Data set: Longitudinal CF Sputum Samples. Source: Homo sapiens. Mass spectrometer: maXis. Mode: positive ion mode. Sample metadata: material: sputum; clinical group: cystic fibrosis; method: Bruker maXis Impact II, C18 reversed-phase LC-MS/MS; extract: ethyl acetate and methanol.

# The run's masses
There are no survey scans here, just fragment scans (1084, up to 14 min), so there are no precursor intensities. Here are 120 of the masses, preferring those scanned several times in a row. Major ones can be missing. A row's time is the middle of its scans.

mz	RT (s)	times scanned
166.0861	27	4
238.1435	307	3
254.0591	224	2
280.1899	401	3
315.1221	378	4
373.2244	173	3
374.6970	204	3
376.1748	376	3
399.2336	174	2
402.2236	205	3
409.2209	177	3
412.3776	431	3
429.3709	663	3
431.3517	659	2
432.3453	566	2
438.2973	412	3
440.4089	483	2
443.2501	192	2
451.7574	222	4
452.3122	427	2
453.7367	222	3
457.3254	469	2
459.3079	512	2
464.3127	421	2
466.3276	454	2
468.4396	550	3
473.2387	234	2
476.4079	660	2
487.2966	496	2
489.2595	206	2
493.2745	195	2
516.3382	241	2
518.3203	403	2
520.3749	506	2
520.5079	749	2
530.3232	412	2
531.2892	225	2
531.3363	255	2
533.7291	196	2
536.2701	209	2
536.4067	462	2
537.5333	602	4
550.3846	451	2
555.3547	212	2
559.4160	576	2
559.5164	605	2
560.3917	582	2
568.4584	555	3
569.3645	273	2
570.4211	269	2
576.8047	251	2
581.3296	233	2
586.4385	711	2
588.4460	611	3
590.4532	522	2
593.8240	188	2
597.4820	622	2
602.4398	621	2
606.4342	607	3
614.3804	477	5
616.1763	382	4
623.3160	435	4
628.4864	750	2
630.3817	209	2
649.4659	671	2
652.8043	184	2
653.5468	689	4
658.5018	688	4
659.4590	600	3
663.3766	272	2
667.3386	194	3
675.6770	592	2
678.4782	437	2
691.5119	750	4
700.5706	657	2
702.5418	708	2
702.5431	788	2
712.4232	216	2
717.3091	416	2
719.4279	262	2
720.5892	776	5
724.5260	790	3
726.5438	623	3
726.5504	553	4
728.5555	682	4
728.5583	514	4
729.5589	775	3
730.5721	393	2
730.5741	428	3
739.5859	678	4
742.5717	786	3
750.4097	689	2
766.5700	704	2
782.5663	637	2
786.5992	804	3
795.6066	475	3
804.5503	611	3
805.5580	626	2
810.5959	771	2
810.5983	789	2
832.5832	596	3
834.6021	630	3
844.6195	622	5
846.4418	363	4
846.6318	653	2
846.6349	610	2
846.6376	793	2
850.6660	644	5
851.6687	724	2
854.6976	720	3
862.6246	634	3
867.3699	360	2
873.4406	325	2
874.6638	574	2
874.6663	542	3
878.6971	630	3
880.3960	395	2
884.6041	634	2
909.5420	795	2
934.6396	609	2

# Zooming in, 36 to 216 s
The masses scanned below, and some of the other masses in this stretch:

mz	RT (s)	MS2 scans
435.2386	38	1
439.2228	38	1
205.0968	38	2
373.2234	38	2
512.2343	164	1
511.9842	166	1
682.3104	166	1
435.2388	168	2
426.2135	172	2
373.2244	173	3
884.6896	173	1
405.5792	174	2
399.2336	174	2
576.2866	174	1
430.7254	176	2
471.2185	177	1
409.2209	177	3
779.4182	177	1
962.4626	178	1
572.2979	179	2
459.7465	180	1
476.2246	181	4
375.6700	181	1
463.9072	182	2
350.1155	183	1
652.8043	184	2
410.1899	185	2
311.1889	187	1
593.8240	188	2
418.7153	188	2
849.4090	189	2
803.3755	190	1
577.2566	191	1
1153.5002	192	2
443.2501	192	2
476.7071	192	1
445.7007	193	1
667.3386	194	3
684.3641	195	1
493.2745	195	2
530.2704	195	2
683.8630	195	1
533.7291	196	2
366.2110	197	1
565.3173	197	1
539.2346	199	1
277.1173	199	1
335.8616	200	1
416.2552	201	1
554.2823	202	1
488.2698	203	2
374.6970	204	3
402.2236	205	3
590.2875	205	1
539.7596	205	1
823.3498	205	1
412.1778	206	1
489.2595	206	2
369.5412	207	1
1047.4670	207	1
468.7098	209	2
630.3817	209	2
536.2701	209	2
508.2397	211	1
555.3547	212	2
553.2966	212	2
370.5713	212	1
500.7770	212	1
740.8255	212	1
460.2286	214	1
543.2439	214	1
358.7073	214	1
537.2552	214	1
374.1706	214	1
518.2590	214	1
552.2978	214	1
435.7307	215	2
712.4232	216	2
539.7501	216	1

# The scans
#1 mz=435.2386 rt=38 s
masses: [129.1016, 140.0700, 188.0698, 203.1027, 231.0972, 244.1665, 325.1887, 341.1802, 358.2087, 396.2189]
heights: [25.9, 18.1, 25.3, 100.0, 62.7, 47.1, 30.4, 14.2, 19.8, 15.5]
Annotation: No confident formula. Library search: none.

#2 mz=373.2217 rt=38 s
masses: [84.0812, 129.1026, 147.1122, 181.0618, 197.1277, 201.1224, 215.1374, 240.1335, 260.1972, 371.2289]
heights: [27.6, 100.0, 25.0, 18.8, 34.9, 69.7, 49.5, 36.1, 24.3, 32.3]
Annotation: Small ions: 147.1122 C6H15N2O2+, 129.1026 C6H13N2O+, 84.0812 C5H10N+. Often a marker: 84.0812 (lysine or pipecolate immonium); isomers are possible. No confident formula. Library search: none.

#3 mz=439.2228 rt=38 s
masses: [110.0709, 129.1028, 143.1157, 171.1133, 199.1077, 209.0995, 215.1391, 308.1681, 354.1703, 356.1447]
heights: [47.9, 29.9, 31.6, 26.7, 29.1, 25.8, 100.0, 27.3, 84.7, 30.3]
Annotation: Small ions: 110.0709 C5H8N3+. Often a marker: 110.0709 (histidine immonium); isomers are possible. No confident formula. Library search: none.

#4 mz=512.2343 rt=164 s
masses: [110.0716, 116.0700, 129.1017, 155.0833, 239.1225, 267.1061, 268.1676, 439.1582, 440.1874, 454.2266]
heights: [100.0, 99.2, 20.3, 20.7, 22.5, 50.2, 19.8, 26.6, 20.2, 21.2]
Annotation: Small ions: 116.0700 C5H10NO2+. No confident formula. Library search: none.

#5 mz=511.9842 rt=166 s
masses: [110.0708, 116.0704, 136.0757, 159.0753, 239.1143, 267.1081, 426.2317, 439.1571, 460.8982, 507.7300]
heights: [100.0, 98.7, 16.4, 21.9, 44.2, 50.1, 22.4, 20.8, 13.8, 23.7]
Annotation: Small ions: 159.0753 C6H11N2O3+, 136.0757 C8H10NO+, 116.0704 C5H10NO2+, 110.0708 C5H8N3+. Often a marker: 136.0757 (tyrosine immonium), 110.0708 (histidine immonium); isomers are possible. No confident formula. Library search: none.

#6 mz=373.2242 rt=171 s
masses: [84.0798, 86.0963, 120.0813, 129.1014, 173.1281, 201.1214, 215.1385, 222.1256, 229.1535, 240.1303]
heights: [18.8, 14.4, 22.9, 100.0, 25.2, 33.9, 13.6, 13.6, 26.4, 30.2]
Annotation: Small ions: 173.1281 C8H17N2O2+, 120.0813 C8H10N+, 86.0963 C5H12N+, 84.0798 C5H10N+. Often a marker: 120.0813 (phenylalanine immonium), 84.0798 (lysine or pipecolate immonium); isomers are possible. No confident formula. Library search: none.

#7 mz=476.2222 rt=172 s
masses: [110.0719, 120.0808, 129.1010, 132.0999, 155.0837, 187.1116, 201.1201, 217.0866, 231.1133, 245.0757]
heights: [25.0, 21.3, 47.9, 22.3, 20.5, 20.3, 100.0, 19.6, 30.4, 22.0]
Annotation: Small ions: 120.0808 C8H10N+. Often a marker: 120.0808 (phenylalanine immonium); isomers are possible. No confident formula. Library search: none.

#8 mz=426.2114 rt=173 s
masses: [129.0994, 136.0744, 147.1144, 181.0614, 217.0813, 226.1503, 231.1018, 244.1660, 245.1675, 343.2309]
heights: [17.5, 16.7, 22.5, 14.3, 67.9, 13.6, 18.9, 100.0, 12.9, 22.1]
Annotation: Tentative composition C22H28N5O4+. This scan alone may not settle the call.

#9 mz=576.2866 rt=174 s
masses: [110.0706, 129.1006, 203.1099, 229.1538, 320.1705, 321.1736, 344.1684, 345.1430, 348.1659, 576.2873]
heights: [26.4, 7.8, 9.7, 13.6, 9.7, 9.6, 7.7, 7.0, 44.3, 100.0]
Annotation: Small ions: 110.0706 C5H8N3+. Often a marker: 110.0706 (histidine immonium); isomers are possible. No confident formula. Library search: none.

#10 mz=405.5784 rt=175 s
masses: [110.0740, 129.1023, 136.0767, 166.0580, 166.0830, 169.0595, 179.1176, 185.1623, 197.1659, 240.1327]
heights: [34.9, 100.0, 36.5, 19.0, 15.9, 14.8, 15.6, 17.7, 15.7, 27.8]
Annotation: Small ions: 129.1023 C6H13N2O+. No confident formula. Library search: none.

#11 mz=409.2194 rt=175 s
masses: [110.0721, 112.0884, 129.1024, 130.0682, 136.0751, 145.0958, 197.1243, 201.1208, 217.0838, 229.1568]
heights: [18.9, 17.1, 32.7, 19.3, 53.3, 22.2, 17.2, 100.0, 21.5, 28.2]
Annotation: Mass differences fit C6H12O6 to 229.1568. Small ions: 129.1024 C6H13N2O+. No confident formula. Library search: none.

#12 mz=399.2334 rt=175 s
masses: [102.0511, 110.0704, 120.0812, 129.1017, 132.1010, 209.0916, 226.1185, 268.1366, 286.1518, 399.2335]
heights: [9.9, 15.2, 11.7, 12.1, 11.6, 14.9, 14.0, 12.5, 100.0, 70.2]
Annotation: Tentative composition C17H31N6O5+. This scan alone may not settle the call. Estimated probability 0.66.
Fragment ions:
110.0704 = C5H8N3+
120.0812 = C8H10N+
129.1017 = C6H13N2O+
132.1010 = C6H14NO2+
209.0916 = C10H13N2O3+
226.1185 = C10H16N3O3+
399.2335 = C17H31N6O5+ (precursor)

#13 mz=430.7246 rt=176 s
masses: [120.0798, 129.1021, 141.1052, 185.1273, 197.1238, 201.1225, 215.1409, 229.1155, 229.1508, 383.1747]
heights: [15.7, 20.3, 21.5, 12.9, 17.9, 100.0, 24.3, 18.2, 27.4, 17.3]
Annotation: Small ions: 129.1021 C6H13N2O+, 120.0798 C8H10N+. Often a marker: 120.0798 (phenylalanine immonium); isomers are possible. No confident formula. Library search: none.

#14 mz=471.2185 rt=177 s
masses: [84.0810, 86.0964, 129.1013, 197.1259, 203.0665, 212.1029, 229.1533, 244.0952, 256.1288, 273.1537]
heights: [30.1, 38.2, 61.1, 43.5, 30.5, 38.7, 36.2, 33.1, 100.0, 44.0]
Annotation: Small ions: 86.0964 C5H12N+, 84.0810 C5H10N+. Often a marker: 86.0964 (leucine or isoleucine immonium), 84.0810 (lysine or pipecolate immonium); isomers are possible. No confident formula. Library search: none.

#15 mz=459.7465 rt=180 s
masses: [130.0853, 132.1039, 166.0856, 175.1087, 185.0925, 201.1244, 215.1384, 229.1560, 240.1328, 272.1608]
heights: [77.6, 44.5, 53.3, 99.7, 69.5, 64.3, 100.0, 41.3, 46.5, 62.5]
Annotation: No confident formula. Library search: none.

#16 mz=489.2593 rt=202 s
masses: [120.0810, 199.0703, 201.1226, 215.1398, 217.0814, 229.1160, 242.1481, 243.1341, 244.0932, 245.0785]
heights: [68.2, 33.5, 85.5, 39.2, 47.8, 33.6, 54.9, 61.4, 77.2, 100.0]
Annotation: Small ions: 120.0810 C8H10N+. Often a marker: 120.0810 (phenylalanine immonium); isomers are possible. No confident formula. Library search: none.

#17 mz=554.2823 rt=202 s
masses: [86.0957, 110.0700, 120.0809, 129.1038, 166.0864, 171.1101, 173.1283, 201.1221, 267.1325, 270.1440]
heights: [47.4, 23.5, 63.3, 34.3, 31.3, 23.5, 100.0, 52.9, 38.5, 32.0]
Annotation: Tentative composition C25H40N5O9+. This scan alone may not settle the call. Estimated probability 0.75.
Fragment ions:
86.0957 = C5H12N+
110.0700 = C5H8N3+
120.0809 = C8H10N+
166.0864 = C9H12NO2+
173.1283 = C8H17N2O2+
201.1221 = C9H17N2O3+
267.1325 = C13H19N2O4+
270.1440 = C12H20N3O4+
Chance of each structure for C25H39N5O9 [M+H]+:
CC(C)CC(NC(=O)C(NC(=O)C(Cc1ccc(O)cc1)NC(=O)C(N)CO)C(C)O)C(=O)NC(C)C(=O)O: 0.04
CC(C)C(NC(=O)C(NC(=O)C(N)CO)C(C)O)C(=O)NC(C(=O)NC(Cc1ccccc1)C(=O)O)C(C)O (in silico): 0.04
CC(C)CC(NC(=O)C(CO)NC(=O)C(N)Cc1ccccc1)C(=O)NC(CO)C(=O)NC(C(=O)O)C(C)O: 0.03
other: 0.89

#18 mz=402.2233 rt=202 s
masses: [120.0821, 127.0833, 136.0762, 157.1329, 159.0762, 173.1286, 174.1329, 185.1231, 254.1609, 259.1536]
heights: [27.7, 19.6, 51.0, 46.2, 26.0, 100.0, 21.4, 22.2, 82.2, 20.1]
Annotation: Tentative composition C18H32N3O7+. This scan alone may not settle the call. Estimated probability 0.80.
Fragment ions:
136.0762 = C8H10NO+
157.1329 = C8H17N2O+
159.0762 = C6H11N2O3+
173.1286 = C8H17N2O2+
254.1609 = C13H22N2O3+•
259.1536 = C13H23O5+

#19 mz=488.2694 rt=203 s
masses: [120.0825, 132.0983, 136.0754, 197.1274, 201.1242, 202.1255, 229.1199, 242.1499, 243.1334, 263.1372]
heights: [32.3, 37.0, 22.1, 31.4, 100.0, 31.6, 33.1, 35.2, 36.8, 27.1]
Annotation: C21H38N5O8+; most likely C21H37N5O8 as [M+H]+. No structure assigned. This scan alone may not settle the call. Estimated probability 0.75.
Fragment ions:
136.0754 = C8H10NO+
197.1274 = C10H17N2O2+
229.1199 = C13H15N3O+•
242.1499 = C11H20N3O3+
243.1334 = C11H19N2O4+

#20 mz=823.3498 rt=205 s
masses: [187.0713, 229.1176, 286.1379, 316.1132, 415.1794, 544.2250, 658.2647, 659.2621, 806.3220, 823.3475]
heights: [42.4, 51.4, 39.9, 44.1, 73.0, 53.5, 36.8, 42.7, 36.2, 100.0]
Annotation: Tentative composition C35H51N8O15+. This scan alone may not settle the call. Estimated probability 0.72.
Fragment ions:
229.1176 = C10H17N2O4+
658.2647 = C26H40N7O13+
806.3220 = C35H48N7O15+ loss of NH3
823.3475 = C35H51N8O15+ (precursor)
Chance of each structure for C35H50N8O15 [M+H]+:
CC(C)CC(NC(=O)C(N)CC(=O)O)C(=O)NCC(=O)NC(CCC(=O)O)C(=O)NC(CCC(=O)O)C(=O)NC(CC(N)=O)C(=O)NC(Cc1ccccc1)C(=O)O: 0.12
other: 0.88

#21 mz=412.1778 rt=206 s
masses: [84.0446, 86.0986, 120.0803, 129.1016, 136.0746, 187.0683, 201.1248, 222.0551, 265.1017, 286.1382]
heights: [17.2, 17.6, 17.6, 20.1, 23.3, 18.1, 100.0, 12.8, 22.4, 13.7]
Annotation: Small ions: 120.0803 C8H10N+, 84.0446 C4H6NO+. Often a marker: 120.0803 (phenylalanine immonium), 84.0446 (glutamate or glutamine fragment); isomers are possible. No confident formula. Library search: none.

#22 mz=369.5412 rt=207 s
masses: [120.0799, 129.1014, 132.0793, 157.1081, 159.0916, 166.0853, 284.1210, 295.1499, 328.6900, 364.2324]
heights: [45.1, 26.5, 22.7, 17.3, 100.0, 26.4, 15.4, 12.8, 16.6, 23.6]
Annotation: Small ions: 159.0916 C10H11N2+, 157.1081 C6H13N4O+, 120.0799 C8H10N+. Often a marker: 159.0916 (tryptophan immonium), 120.0799 (phenylalanine immonium); isomers are possible. No confident formula. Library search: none.

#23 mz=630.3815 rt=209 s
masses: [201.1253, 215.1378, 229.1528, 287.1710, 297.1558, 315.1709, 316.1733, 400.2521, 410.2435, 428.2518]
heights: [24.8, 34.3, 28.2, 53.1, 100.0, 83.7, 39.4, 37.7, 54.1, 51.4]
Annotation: Tentative composition C28H52N7O9+. Estimated probability 0.53.
Fragment ions:
201.1253 = C12H15N3+•
215.1378 = C10H19N2O3+
287.1710 = C12H23N4O4+
297.1558 = C13H21N4O4+
315.1709 = C18H23N2O3+
428.2518 = C21H36N2O7+•

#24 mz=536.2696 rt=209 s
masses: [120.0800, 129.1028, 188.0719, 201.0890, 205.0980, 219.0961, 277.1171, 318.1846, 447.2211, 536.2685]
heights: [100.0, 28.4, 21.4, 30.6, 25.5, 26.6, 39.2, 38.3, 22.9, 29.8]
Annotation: Tentative composition C25H38N5O8+. This scan alone may not settle the call. Estimated probability 0.78.
Fragment ions:
120.0800 = C8H10N+
129.1028 = C6H13N2O+
201.0890 = C11H11N3O+•
219.0961 = C8H15N2O5+
277.1171 = C14H17N2O4+
318.1846 = C22H24NO+
447.2211 = C22H31N4O6+ loss of C3H7NO2
536.2685 = C25H38N5O8+ (precursor)

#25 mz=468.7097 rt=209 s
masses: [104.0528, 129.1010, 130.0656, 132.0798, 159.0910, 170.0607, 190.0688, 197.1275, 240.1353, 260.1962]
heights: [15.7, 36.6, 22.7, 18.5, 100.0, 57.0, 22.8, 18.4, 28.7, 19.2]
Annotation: Small ions: 159.0910 C10H11N2+, 132.0798 C9H10N+. Often a marker: 159.0910 (tryptophan immonium); isomers are possible. No confident formula. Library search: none.

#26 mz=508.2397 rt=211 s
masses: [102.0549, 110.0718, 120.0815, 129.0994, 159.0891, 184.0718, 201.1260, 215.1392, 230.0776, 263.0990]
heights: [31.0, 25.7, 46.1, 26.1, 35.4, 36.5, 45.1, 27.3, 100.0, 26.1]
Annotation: Small ions: 102.0549 C4H8NO2+. No confident formula. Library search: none.

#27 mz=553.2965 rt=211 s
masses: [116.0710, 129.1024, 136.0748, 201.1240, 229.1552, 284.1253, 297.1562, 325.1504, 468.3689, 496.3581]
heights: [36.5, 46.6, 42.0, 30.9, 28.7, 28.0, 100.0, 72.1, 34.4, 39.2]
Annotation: Tentative composition C25H41N6O8+. This ion alone may not settle the call. Estimated probability 0.73.
Fragment ions:
116.0710 = C5H10NO2+
129.1024 = C6H13N2O+
136.0748 = C8H10NO+
229.1552 = C11H21N2O3+
325.1504 = C14H21N4O5+

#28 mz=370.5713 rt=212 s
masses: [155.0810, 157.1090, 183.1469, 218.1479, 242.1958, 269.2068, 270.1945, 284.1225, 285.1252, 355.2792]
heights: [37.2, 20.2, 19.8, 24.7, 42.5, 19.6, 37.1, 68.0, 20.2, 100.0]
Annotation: Small ions: 155.0810 C7H11N2O2+. No confident formula. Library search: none.

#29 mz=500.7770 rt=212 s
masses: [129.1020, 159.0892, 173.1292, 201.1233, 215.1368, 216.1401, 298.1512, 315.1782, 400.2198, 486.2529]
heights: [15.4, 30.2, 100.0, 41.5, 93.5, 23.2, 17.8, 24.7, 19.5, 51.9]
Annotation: Small ions: 129.1020 C6H13N2O+. No confident formula. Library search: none.

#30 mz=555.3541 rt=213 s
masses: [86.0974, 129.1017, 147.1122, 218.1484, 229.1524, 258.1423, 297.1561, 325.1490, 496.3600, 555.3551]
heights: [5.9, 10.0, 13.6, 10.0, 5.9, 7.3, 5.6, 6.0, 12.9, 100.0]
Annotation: Small ions: 147.1122 C6H15N2O2+. No confident formula. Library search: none.

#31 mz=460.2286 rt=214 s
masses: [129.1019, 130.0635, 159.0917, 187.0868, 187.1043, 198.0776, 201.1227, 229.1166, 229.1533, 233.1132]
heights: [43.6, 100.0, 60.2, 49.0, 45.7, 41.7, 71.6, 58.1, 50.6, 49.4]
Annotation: Small ions: 159.0917 C10H11N2+, 129.1019 C6H13N2O+. Often a marker: 159.0917 (tryptophan immonium); isomers are possible. No confident formula. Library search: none.

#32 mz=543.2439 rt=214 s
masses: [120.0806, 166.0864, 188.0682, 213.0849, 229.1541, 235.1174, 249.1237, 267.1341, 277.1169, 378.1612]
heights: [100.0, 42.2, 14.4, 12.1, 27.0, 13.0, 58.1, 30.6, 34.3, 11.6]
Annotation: C27H35N4O8+; most likely C27H34N4O8 as [M+H]+. No structure assigned. Estimated probability 0.81.
Fragment ions:
120.0806 = C8H10N+
166.0864 = C9H12NO2+
229.1541 = C11H21N2O3+
249.1237 = C13H17N2O3+
267.1341 = C13H19N2O4+
277.1169 = C14H17N2O4+
Chance of each structure for C27H34N4O8 [M+H]+:
CC(O)C(NC(=O)C(CCC(=O)O)NC(=O)C(N)Cc1ccccc1)C(=O)NC(Cc1ccccc1)C(=O)O (in silico): 0.13
other: 0.87

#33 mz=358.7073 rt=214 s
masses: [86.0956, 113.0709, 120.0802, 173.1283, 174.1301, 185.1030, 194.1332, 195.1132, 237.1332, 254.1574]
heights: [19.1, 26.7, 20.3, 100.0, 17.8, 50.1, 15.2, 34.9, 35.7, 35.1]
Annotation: Small ions: 120.0802 C8H10N+, 113.0709 C5H9N2O+, 86.0956 C5H12N+. Often a marker: 120.0802 (phenylalanine immonium), 86.0956 (leucine or isoleucine immonium); isomers are possible. No confident formula. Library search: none.

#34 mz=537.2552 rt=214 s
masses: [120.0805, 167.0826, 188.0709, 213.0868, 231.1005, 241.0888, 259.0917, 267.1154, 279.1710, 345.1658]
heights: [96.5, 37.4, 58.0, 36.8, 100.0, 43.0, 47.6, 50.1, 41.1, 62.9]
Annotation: Small ions: 120.0805 C8H10N+. Often a marker: 120.0805 (phenylalanine immonium); isomers are possible. No confident formula. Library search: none.

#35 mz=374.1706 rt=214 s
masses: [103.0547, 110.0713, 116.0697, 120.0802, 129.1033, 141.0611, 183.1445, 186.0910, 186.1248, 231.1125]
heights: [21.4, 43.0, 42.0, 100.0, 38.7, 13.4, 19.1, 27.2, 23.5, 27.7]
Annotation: Tentative composition C19H24N3O5+. Estimated probability 0.74.
Fragment ions:
103.0547 = C8H7+
110.0713 = C5H8N3+
116.0697 = C5H10NO2+
120.0802 = C8H10N+
186.0910 = C12H12NO+
231.1125 = C13H15N2O2+
Chance of each structure for C19H23N3O5 [M+H]+:
O=C1CCC(C(=O)NC(Cc2ccccc2)C(=O)N2CCCC2C(=O)O)N1: 0.20
other: 0.80

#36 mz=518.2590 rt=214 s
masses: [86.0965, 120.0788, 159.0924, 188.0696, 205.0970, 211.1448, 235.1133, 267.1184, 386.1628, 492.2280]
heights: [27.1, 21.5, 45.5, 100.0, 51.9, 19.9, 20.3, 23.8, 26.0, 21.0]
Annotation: Tentative composition C25H36N5O7+. Estimated probability 0.56.
Fragment ions:
86.0965 = C5H12N+
188.0696 = C11H10NO2+
205.0970 = C11H13N2O2+
267.1184 = C9H19N2O7+
386.1628 = C24H22N2O3+•

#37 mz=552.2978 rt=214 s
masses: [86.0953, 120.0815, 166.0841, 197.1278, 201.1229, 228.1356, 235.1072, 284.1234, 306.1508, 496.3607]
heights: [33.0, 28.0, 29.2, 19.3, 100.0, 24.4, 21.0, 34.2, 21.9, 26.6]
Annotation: No confident formula. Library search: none.

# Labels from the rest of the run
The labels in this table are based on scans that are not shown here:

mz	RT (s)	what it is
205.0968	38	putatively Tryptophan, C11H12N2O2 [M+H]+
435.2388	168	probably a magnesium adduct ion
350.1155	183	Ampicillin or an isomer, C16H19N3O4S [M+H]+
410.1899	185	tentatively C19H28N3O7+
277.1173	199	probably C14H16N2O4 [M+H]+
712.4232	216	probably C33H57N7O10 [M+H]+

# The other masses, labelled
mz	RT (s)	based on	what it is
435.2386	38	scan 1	no label
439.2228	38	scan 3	no label
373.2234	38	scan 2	no label
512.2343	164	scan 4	no label
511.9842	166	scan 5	no label
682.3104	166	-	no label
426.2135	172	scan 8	tentatively C22H28N5O4+
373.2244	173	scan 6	no label
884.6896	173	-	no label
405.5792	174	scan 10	no label
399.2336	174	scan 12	tentatively C17H31N6O5+
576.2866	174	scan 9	no label
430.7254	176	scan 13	no label
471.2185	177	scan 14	no label
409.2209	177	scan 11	no label
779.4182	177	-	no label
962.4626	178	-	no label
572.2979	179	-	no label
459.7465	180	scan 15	no label
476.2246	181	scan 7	no label
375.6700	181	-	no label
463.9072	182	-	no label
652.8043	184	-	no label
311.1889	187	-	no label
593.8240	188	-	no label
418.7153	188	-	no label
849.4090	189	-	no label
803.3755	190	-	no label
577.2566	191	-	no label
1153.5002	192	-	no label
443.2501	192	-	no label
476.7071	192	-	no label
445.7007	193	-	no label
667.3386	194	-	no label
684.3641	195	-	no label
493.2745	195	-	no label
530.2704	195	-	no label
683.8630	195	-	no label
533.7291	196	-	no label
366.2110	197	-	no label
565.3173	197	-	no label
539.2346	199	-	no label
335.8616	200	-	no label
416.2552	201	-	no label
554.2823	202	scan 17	tentatively C25H40N5O9+
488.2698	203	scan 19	probably C21H37N5O8 [M+H]+
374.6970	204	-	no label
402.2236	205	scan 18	tentatively C18H32N3O7+
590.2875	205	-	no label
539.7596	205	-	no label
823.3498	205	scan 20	tentatively C35H51N8O15+
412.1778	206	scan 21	no label
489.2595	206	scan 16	no label
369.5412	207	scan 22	no label
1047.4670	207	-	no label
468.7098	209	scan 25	no label
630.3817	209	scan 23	tentatively C28H52N7O9+
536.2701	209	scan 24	tentatively C25H38N5O8+
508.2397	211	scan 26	no label
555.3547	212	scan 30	no label
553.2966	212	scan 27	tentatively C25H41N6O8+
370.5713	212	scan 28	no label
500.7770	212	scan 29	no label
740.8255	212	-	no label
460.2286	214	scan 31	no label
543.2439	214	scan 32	probably C27H34N4O8 [M+H]+
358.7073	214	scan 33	no label
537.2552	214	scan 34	no label
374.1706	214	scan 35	tentatively C19H24N3O5+
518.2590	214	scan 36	tentatively C25H36N5O7+
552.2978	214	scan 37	no label
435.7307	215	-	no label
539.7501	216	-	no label